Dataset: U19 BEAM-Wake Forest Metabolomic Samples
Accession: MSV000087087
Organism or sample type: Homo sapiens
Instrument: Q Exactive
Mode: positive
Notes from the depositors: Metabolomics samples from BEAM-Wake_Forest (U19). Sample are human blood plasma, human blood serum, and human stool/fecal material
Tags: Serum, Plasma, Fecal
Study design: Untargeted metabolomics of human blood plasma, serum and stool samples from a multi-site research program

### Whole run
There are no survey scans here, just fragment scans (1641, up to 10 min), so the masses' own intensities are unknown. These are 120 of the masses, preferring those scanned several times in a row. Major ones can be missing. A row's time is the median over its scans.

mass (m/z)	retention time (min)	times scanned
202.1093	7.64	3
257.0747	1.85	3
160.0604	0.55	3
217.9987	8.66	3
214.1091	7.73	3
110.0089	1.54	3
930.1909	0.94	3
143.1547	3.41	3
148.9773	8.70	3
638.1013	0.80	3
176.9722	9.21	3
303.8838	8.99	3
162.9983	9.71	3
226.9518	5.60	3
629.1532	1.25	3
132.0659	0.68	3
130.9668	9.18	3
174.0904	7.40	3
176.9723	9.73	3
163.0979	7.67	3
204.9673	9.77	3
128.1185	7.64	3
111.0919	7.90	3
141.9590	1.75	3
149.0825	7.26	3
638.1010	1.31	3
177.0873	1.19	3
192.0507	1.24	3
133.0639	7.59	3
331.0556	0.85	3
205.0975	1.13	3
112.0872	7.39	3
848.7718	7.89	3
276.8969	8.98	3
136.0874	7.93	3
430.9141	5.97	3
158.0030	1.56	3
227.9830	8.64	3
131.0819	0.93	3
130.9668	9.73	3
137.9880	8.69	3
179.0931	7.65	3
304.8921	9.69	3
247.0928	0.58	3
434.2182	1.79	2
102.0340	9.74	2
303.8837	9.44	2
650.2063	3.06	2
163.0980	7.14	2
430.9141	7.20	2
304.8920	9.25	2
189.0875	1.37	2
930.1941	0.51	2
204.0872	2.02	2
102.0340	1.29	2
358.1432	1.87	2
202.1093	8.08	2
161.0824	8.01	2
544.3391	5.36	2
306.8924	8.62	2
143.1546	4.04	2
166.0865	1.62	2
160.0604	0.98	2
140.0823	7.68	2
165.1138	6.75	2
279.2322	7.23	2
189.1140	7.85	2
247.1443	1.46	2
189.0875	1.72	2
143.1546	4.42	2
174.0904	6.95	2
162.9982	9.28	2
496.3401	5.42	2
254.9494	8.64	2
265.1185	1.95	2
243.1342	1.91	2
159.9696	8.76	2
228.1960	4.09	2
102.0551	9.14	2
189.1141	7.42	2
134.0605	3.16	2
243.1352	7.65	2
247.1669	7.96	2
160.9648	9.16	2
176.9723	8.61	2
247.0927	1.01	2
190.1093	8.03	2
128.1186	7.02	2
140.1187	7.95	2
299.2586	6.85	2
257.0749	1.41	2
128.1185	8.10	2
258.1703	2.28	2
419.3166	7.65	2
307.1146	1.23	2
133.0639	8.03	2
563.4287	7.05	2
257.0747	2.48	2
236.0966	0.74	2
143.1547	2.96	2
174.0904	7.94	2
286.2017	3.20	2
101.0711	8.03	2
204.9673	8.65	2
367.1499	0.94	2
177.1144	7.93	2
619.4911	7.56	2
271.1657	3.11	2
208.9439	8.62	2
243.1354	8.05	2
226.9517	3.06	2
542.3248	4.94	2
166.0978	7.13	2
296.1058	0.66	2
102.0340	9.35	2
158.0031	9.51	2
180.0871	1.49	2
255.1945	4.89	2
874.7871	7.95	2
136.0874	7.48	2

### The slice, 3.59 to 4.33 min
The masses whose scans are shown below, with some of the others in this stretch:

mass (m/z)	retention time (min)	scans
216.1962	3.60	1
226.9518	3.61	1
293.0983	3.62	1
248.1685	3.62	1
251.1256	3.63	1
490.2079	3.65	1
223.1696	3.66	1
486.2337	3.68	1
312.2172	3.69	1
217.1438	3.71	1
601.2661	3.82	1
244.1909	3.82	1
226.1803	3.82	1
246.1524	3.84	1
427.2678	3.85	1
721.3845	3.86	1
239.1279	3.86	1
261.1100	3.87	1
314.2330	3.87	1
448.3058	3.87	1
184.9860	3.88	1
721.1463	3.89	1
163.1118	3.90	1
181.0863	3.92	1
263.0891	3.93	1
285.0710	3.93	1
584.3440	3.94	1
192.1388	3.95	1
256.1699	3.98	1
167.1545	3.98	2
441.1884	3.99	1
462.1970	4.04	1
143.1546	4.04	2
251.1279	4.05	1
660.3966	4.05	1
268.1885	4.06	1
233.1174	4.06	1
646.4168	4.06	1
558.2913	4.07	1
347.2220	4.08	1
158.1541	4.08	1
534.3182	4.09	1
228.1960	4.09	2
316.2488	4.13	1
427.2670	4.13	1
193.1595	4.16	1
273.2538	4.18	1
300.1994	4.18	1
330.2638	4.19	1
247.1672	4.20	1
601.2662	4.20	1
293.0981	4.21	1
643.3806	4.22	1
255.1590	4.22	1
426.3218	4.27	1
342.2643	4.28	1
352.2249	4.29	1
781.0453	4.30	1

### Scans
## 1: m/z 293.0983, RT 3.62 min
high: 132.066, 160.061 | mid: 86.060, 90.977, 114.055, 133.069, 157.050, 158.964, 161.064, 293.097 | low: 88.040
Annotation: EDTA, C10H16N2O8, [M+H]+, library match (level 2). SMILES O=C(O)CN(CCN(CC(=O)O)CC(=O)O)CC(=O)O.
Assigned peaks: 293.097 = precursor | 160.061 = C6H10NO4+ (piece *CCN(CC(=O)O)CC(=O)O) | 132.066 = C5H10NO3+ loss of C5H7NO5 | 114.055 = C5H8NO2+ loss of C5H9NO6 | 88.040 = C3H6NO2+ | 86.060 = C4H8NO+

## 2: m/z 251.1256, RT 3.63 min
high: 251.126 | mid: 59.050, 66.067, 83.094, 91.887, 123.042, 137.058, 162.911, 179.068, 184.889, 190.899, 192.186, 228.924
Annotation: Tentative composition C12H20NaO4+. A better scan would help confirm this.

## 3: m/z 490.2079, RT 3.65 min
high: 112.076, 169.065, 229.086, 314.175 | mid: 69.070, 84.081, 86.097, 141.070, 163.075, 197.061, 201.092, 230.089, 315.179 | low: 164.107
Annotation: Ion C25H32NO9+, likely [M+H]+ of C25H31NO9; structure open.
Candidates for C25H31NO9 [M+H]+, with the chance of each: COc1cc(C=CC=CC=CC(=O)N2CCCCC2)ccc1OC1OC(C(=O)O)C(O)C(O)C1O (in silico) (15%) | something else (85%)
Assigned peaks: 314.175 = C19H24NO3+ loss of C6H8O6 | 229.086 = C14H13O3+ | 201.092 = C13H13O2+ | 197.061 = C13H9O2+ | 169.065 = C12H9O+ | 164.107 = C10H14NO+ | 163.075 = C10H11O2+ | 141.070 = C11H9+ | 112.076 = C6H10NO+ | 86.097 = C5H12N+ | 84.081 = C5H10N+ | 69.070 = C5H9+

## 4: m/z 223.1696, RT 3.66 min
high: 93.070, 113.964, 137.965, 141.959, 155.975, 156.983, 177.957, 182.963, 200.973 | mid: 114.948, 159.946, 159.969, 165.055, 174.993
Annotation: Tentative composition C14H23O2+. Some main peaks are unassigned, so the spectrum may be mixed.

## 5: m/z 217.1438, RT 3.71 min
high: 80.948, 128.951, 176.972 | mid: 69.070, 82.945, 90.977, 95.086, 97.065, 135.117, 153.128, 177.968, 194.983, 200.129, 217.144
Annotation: Tentative composition C11H21O4+. Some main peaks are unassigned, so the spectrum may be mixed.

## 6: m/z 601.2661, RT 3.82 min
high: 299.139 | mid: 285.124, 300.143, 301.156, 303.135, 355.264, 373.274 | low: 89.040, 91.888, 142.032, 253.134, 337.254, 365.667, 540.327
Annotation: Ion C33H37N4O7+, likely [M+H]+ of C33H36N4O7; structure open.
Assigned peaks: 303.135 = C16H19N2O4+ | 301.156 = C17H21N2O3+ | 299.139 = C17H19N2O3+ | 285.124 = C16H17N2O3+ | 253.134 = C16H17N2O+

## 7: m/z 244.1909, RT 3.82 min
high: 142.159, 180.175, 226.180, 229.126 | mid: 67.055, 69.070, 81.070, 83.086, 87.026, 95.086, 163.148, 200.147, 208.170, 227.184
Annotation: Ion C13H26NO3+, likely [M+H]+ of C13H25NO3; structure open.
Candidates for C13H25NO3 [M+H]+, with the chance of each: 13-amino-13-oxotridecanoic acid, NC(=O)CCCCCCCCCCCC(=O)O (in silico) (21%) | something else (79%)
Assigned peaks: 226.180 = C13H24NO2+ loss of H2O | 208.170 = C13H22NO+ loss of 2 H2O | 180.175 = C12H22N+ loss of CH2O2 + H2O | 163.148 = C12H19+ | 142.159 = C9H20N+ loss of C4H6O3 | 95.086 = C7H11+ loss of C6H15NO3 | 83.086 = C6H11+ loss of C7H15NO3 | 81.070 = C6H9+ loss of C7H17NO3 | 69.070 = C5H9+ loss of C8H17NO3 | 67.055 = C5H7+ loss of C8H19NO3

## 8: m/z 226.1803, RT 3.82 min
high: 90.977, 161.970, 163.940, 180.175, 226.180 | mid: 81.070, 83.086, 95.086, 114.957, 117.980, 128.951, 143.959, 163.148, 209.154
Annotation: Tentative composition C13H24NO2+. A better scan would help confirm this. Some main peaks are unassigned, so the spectrum may be mixed.

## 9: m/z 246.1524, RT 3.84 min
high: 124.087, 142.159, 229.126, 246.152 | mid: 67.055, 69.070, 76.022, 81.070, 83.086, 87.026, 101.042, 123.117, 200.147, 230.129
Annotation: Composition C12H24NO2S+; not identified further. Class: Carboxylic acids and derivatives.
Assigned peaks: 246.152 = precursor | 229.126 = C12H21O2S+ loss of NH3 | 200.147 = C11H22NS+ loss of CH2O2 | 142.159 = C9H20N+ loss of C3H4O2S | 123.117 = C9H15+ loss of C3H9NO2S | 101.042 = C5H9S+ loss of C7H15NO2 | 87.026 = C4H7S+ loss of C8H17NO2 | 83.086 = C6H11+ loss of C6H13NO2S | 81.070 = C6H9+ loss of C6H15NO2S | 76.022 = C2H6NS+ loss of C10H18O2 | 69.070 = C5H9+ loss of C7H15NO2S | 67.055 = C5H7+ loss of C7H17NO2S

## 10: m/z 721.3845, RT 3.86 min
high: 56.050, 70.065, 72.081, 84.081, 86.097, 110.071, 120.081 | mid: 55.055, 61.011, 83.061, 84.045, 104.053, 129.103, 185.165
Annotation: Fragments with one fitting formula: 129.103 C6H13N2O+, 120.081 C8H10N+, 110.071 C5H8N3+, 86.097 C5H12N+, 84.081 C5H10N+, 84.045 C4H6NO+, 83.061 C4H7N2+, 72.081 C4H10N+, 70.065 C4H8N+, 56.050 C3H6N+, 55.055 C4H7+.

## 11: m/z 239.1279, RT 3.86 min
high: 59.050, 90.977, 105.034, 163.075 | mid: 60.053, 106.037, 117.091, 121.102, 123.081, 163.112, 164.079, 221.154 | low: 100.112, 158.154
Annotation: Ion C13H19O4+, likely [M+H]+ of C13H18O4; structure open. Class: Benzene and substituted derivatives.
Candidates for C13H18O4 [M+H]+, with the chance of each: 1-(1-hydroxypropan-2-yloxy)propan-2-yl benzoate, CC(CO)OCC(C)OC(=O)c1ccccc1 (5%) | 3-(3-hydroxypropoxy)propyl benzoate, O=C(OCCCOCCCO)c1ccccc1 (4%) | 1-(2-hydroxypropoxy)propan-2-yl benzoate, CC(O)COCC(C)OC(=O)c1ccccc1 (3%) | something else (88%)
Assigned peaks: 163.112 = C11H15O+ loss of C2H4O3 | 163.075 = C10H11O2+ loss of C3H8O2 | 123.081 = C8H11O+ loss of C5H8O3 | 121.102 = C9H13+ loss of C4H6O4 | 117.091 = C6H13O2+ loss of C7H6O2 | 105.034 = C7H5O+ loss of C6H14O3 | 59.050 = C3H7O+ loss of C10H12O3

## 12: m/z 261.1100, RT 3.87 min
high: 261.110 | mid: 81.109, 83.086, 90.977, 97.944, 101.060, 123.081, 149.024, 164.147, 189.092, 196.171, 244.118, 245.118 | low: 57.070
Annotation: Elutes with scan 11, and together they fit one molecule, C13H18O4, as [M+H]+ there and [M+Na]+ here. So this ion is probably C13H18NaO4+.

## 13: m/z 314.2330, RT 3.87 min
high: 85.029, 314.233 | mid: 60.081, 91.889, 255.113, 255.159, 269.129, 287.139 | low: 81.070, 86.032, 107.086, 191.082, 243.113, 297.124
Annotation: [M+H]+ of CAR 10:1, C17H31NO4 (rule-based lipid annotation). Double-bond position and branching are not determined.
Assigned peaks: 314.233 = precursor | 255.159 = C14H23O4+ loss of C3H9N | 85.029 = C4H5O2+ | 60.081 = C3H10N+

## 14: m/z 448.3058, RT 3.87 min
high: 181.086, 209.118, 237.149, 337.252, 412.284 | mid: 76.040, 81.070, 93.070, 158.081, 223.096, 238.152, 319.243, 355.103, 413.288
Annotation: [M+H-H2O]+ of C26H43NO6; probably glycocholic acid, CC(CCC(=O)NCC(=O)O)C1CCC2C3C(O)CC4CC(O)CCC4(C)C3CC(O)C12C or a near isomer. A better scan would help confirm this.
Candidates for C26H43NO6 [M+H-H2O]+, with the chance of each: glycocholic acid, CC(CCC(=O)NCC(=O)O)C1CCC2C3C(O)CC4CC(O)CCC4(C)C3CC(O)C12C (25%) | CC(CCC(=O)NCC(=O)O)C1CCC2C3(O)CCC4CC(O)CCC4(C)C3CC(O)C12C (3%) | glycohyocholic acid, CC(CCC(=O)NCC(=O)O)C1CCC2C3C(O)C(O)C4CC(O)CCC4(C)C3CCC12C (3%) | something else (69%)
Assigned peaks: 412.284 = C26H38NO3+ loss of 2 H2O | 337.252 = C24H33O+ | 319.243 = C24H31+ | 237.149 = C14H21O3+ | 223.096 = C12H15O4+ | 209.118 = C12H17O3+ | 181.086 = C10H13O3+ | 158.081 = C7H12NO3+ | 93.070 = C7H9+ | 81.070 = C6H9+ | 76.040 = C2H6NO2+

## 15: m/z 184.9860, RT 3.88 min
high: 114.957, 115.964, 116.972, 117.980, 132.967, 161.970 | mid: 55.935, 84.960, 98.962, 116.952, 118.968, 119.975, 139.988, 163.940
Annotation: Reads as inorganic or metal-containing ion.

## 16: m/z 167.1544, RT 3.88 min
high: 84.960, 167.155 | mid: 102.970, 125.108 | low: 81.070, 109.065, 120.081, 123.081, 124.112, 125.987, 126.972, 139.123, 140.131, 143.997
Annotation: Tentative composition C10H19N2+. The call may need more than this one scan. Some main peaks are unassigned, so the spectrum may be mixed.

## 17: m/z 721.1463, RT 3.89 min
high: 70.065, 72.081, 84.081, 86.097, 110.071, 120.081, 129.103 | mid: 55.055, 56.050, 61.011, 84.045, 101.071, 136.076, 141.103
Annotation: Fragments with one fitting formula: 141.103 C7H13N2O+, 136.076 C8H10NO+, 129.103 C6H13N2O+, 120.081 C8H10N+, 110.071 C5H8N3+, 101.071 C4H9N2O+, 86.097 C5H12N+, 84.081 C5H10N+, 84.045 C4H6NO+, 72.081 C4H10N+, 70.065 C4H8N+.

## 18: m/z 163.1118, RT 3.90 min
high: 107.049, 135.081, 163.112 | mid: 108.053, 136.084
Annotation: Composition C11H15O+; not identified further.
Candidates for C11H16O2 [M+H-H2O]+, with the chance of each: 1-(4-ethoxyphenyl)propan-1-ol, CCOc1ccc(C(O)CC)cc1 (18%) | something else (82%)
Assigned peaks: 163.112 = precursor | 135.081 = C9H11O+ loss of C2H4 | 107.049 = C7H7O+ loss of C4H8

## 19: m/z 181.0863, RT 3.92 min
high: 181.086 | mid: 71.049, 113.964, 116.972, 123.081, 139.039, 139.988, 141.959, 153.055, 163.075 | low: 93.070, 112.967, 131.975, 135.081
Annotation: Ion C10H13O3+, likely [M+H]+ of C10H12O3; structure open.
Candidates for C10H12O3 [M+H]+, with the chance of each: 1-(2,4-Dihydroxyphenyl)-1-butanone, CCCC(=O)c1ccc(O)cc1O (35%) | 1-(3,4-dihydroxyphenyl)butan-1-one, CCCC(=O)c1ccc(O)c(O)c1 (3%) | something else (62%)
Assigned peaks: 181.086 = precursor | 163.075 = C10H11O2+ loss of H2O | 153.055 = C8H9O3+ loss of C2H4 | 139.039 = C7H7O3+ loss of C3H6 | 135.081 = C9H11O+ loss of CH2O2 | 123.081 = C8H11O+ loss of C2H2O2 | 93.070 = C7H9+ loss of C3H4O3 | 71.049 = C4H7O+ loss of C6H6O2

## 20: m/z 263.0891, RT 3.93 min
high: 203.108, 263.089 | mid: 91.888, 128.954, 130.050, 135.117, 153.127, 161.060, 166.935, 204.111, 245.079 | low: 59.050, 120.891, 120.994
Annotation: Tentative composition C12H16NaO5+. A better scan would help confirm this.

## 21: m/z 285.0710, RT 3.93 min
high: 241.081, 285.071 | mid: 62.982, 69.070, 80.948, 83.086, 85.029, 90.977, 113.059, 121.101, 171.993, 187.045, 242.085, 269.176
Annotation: Precursor loses CO2 to 241.081. Fragments with one fitting formula: 113.059 C6H9O2+, 85.029 C4H5O2+, 83.086 C6H11+, 69.070 C5H9+.

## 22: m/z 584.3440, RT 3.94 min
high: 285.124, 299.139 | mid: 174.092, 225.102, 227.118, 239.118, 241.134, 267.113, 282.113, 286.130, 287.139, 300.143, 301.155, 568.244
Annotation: Tentative composition C30H50NO10+. A better scan would help confirm this.

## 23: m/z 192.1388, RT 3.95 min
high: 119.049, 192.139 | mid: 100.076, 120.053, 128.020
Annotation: Composition C12H18NO+; not identified further.
Assigned peaks: 192.139 = precursor | 119.049 = C8H7O+ loss of C4H11N | 100.076 = C5H10NO+ loss of C7H8

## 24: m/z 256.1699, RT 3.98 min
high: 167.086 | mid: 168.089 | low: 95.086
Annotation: Composition C17H22NO+; not identified further.
Assigned peaks: 167.086 = C13H11+ loss of C4H11NO

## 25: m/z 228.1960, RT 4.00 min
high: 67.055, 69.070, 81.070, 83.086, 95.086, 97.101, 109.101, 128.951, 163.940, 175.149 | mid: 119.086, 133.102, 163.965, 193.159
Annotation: Composition C13H26NO2+; not identified further.
Assigned peaks: 193.159 = C13H21O+ loss of H2O + NH3 | 175.149 = C13H19+ loss of 2 H2O + NH3 | 133.102 = C10H13+ | 119.086 = C9H11+ | 109.101 = C8H13+ loss of C5H13NO2 | 97.101 = C7H13+ loss of C6H13NO2 | 95.086 = C7H11+ loss of C6H15NO2 | 83.086 = C6H11+ loss of C7H15NO2 | 81.070 = C6H9+ loss of C7H17NO2 | 69.070 = C5H9+ loss of C8H17NO2 | 67.055 = C5H7+ loss of C8H19NO2

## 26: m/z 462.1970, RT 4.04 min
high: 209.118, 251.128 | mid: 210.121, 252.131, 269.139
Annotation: Ion C20H32NO11+, likely [M+NH4]+ of C20H28O11; structure open.
Assigned peaks: 269.139 = C14H21O5+ loss of C6H11NO6 | 251.128 = C14H19O4+ | 209.118 = C12H17O3+

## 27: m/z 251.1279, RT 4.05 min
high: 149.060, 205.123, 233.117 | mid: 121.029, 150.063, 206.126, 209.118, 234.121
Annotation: Composition C14H19O4+; not identified further.
Assigned peaks: 233.117 = C14H17O3+ loss of H2O | 209.118 = C12H17O3+ loss of C2H2O | 205.123 = C13H17O2+ loss of CH2O2 | 149.060 = C9H9O2+ loss of C5H10O2 | 121.029 = C7H5O2+ loss of C7H14O2

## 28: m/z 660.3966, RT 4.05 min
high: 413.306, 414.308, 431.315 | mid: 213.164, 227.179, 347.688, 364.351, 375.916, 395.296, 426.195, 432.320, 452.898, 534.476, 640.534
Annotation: Tentative composition C33H58NO12+. Some main peaks are unassigned, so the spectrum may be mixed.

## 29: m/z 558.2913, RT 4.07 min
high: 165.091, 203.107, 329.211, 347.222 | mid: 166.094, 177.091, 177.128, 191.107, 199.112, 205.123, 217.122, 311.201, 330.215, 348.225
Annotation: Ion C27H44NO11+, likely [M+NH4]+ of C27H40O11; structure open.
Assigned peaks: 347.222 = C21H31O4+ | 329.211 = C21H29O3+ | 217.122 = C14H17O2+ | 205.123 = C13H17O2+ | 203.107 = C13H15O2+ | 199.112 = C14H15O+ | 191.107 = C12H15O2+ | 177.128 = C12H17O+ | 177.091 = C11H13O2+ | 165.091 = C10H13O2+

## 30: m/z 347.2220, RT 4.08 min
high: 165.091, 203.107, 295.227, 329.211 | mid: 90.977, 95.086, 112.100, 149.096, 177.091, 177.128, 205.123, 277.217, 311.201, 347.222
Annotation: Composition C21H31O4+; not identified further.
Assigned peaks: 347.222 = precursor | 329.211 = C21H29O3+ loss of H2O | 311.201 = C21H27O2+ loss of 2 H2O | 277.217 = C18H29O2+ loss of C3H2O2 | 205.123 = C13H17O2+ loss of C8H14O2 | 203.107 = C13H15O2+ loss of C8H16O2 | 177.128 = C12H17O+ loss of C9H14O3 | 177.091 = C11H13O2+ loss of C10H18O2 | 165.091 = C10H13O2+ loss of C11H18O2 | 149.096 = C10H13O+ loss of C11H18O3 | 95.086 = C7H11+

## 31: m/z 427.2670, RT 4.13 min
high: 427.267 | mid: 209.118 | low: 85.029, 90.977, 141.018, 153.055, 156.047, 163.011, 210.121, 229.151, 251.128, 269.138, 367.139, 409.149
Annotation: Ion C21H40NaO7+, likely [M+Na]+ of C21H40O7; structure open. Another ion of the same compound would help confirm this.
Assigned peaks: 427.267 = precursor | 209.118 = C12H17O3+ | 153.055 = C8H9O3+ | 141.018 = C6H5O4+ | 85.029 = C4H5O2+

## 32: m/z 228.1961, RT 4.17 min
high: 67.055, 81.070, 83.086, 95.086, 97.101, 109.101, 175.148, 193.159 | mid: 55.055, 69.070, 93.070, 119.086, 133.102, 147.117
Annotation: Composition C13H26NO2+; not identified further.
Assigned peaks: 193.159 = C13H21O+ loss of H2O + NH3 | 175.148 = C13H19+ loss of 2 H2O + NH3 | 147.117 = C11H15+ | 133.102 = C10H13+ | 119.086 = C9H11+ | 109.101 = C8H13+ loss of C5H13NO2 | 97.101 = C7H13+ loss of C6H13NO2 | 95.086 = C7H11+ loss of C6H15NO2 | 93.070 = C7H9+ | 83.086 = C6H11+ loss of C7H15NO2 | 81.070 = C6H9+ loss of C7H17NO2 | 69.070 = C5H9+ loss of C8H17NO2 | 67.055 = C5H7+ loss of C8H19NO2 | 55.055 = C4H7+ loss of C9H19NO2

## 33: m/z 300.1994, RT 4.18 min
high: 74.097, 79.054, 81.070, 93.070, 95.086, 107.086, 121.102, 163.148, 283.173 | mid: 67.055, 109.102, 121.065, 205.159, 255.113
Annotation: Composition C16H30NO2S+; not identified further.
Assigned peaks: 283.173 = C16H27O2S+ loss of NH3 | 205.159 = C14H21O+ | 163.148 = C12H19+ loss of C4H11NO2S | 121.102 = C9H13+ loss of C7H17NO2S | 121.065 = C8H9O+ | 109.102 = C8H13+ loss of C8H17NO2S | 107.086 = C8H11+ loss of C8H19NO2S | 95.086 = C7H11+ | 93.070 = C7H9+ | 81.070 = C6H9+ | 79.054 = C6H7+ | 74.097 = C4H12N+ | 67.055 = C5H7+

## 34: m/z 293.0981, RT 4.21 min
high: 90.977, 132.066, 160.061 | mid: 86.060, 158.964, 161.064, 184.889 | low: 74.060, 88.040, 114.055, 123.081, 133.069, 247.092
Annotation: C10H16N2O8, seen as [M+H]+; assigned to EDTA, O=C(O)CN(CCN(CC(=O)O)CC(=O)O)CC(=O)O.
Candidates for C10H16N2O8 [M+H]+, with the chance of each: EDTA, O=C(O)CN(CCN(CC(=O)O)CC(=O)O)CC(=O)O (92%) | something else (8%)
Assigned peaks: 247.092 = C9H15N2O6+ loss of CH2O2 | 160.061 = C6H10NO4+ (piece *CCN(CC(=O)O)CC(=O)O) | 132.066 = C5H10NO3+ loss of C5H7NO5 | 123.081 = C8H11O+ loss of C2H6N2O7 | 88.040 = C3H6NO2+ | 86.060 = C4H8NO+

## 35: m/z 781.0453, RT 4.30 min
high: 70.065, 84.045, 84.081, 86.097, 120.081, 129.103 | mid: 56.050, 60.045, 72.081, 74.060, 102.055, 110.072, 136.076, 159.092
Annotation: Fragments with one fitting formula: 159.092 C10H11N2+, 136.076 C8H10NO+, 129.103 C6H13N2O+, 120.081 C8H10N+, 110.072 C5H8N3+, 102.055 C4H8NO2+, 86.097 C5H12N+, 84.081 C5H10N+, 84.045 C4H6NO+, 74.060 C3H8NO+, 72.081 C4H10N+, 70.065 C4H8N+, 60.045 C2H6NO+, 56.050 C3H6N+.

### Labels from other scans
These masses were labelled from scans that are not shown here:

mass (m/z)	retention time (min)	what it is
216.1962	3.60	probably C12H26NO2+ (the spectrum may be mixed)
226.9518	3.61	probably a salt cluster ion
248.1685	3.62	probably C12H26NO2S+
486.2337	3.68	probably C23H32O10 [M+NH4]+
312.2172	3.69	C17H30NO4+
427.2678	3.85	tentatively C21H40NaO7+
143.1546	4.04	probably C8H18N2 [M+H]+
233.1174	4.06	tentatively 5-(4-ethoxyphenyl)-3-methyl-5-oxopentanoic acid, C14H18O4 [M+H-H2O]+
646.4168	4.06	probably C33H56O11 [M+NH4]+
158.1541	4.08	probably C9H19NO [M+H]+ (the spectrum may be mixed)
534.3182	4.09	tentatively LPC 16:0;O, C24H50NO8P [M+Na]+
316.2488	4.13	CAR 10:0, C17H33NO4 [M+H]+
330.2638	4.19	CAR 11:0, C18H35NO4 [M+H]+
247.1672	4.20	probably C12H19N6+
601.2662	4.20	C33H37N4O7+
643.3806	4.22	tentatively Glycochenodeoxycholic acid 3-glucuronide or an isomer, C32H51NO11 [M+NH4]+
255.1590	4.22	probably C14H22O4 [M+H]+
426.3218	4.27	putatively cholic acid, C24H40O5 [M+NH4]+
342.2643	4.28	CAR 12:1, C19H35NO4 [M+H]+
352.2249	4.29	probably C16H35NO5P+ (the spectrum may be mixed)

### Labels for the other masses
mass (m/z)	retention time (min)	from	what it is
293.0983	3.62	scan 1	putatively EDTA, C10H16N2O8 [M+H]+, usually a lab contaminant
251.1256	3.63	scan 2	tentatively C12H20NaO4+
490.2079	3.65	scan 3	probably C25H31NO9 [M+H]+
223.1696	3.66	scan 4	tentatively C14H23O2+ (the spectrum may be mixed)
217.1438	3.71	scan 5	tentatively C11H21O4+ (the spectrum may be mixed)
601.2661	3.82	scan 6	probably C33H36N4O7 [M+H]+
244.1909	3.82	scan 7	probably C13H25NO3 [M+H]+
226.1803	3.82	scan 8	tentatively C13H24NO2+ (the spectrum may be mixed)
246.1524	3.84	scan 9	C12H24NO2S+
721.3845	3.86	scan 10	unknown
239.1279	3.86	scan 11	probably C13H18O4 [M+H]+
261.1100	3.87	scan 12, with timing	probably [M+Na]+ of the molecule that gives 239.1279 (C13H18O4)
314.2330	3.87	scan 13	CAR 10:1, C17H31NO4 [M+H]+
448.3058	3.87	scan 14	likely glycocholic acid or an isomer, C26H43NO6 [M+H-H2O]+
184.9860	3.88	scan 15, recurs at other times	probably an inorganic or metal-containing ion (perhaps background, or a peak's tail)
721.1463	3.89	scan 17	unknown
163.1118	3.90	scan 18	C11H15O+
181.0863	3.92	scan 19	probably C10H12O3 [M+H]+
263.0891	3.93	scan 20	tentatively C12H16NaO5+
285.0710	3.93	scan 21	unknown
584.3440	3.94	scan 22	tentatively C30H50NO10+
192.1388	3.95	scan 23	C12H18NO+
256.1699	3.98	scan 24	C17H22NO+
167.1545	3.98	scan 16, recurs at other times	tentatively C10H19N2+ (the spectrum may be mixed) (perhaps background, or a peak's tail)
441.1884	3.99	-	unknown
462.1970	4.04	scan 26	probably C20H28O11 [M+NH4]+
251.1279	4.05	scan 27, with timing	probably [M+H]+ of the molecule that gives 233.1174 (C14H18O4)
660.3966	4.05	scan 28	tentatively C33H58NO12+ (the spectrum may be mixed)
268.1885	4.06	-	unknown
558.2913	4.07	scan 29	probably C27H40O11 [M+NH4]+
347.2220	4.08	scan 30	C21H31O4+
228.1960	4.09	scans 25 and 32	C13H26NO2+
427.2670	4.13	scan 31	probably C21H40O7 [M+Na]+
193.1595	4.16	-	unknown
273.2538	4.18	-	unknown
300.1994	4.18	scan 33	C16H30NO2S+
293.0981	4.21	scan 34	EDTA, C10H16N2O8 [M+H]+, usually a lab contaminant
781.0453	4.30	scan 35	unknown

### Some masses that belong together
- At 3.86 min, 2 masses probably come from one molecule, C13H18O4: 239.1279 [M+H]+ and 261.1100 [M+Na]+.
- At 4.06 min, 2 masses probably come from one molecule, tentatively 5-(4-ethoxyphenyl)-3-methyl-5-oxopentanoic acid (C14H18O4): 233.1174 [M+H-H2O]+ and 251.1279 [M+H]+.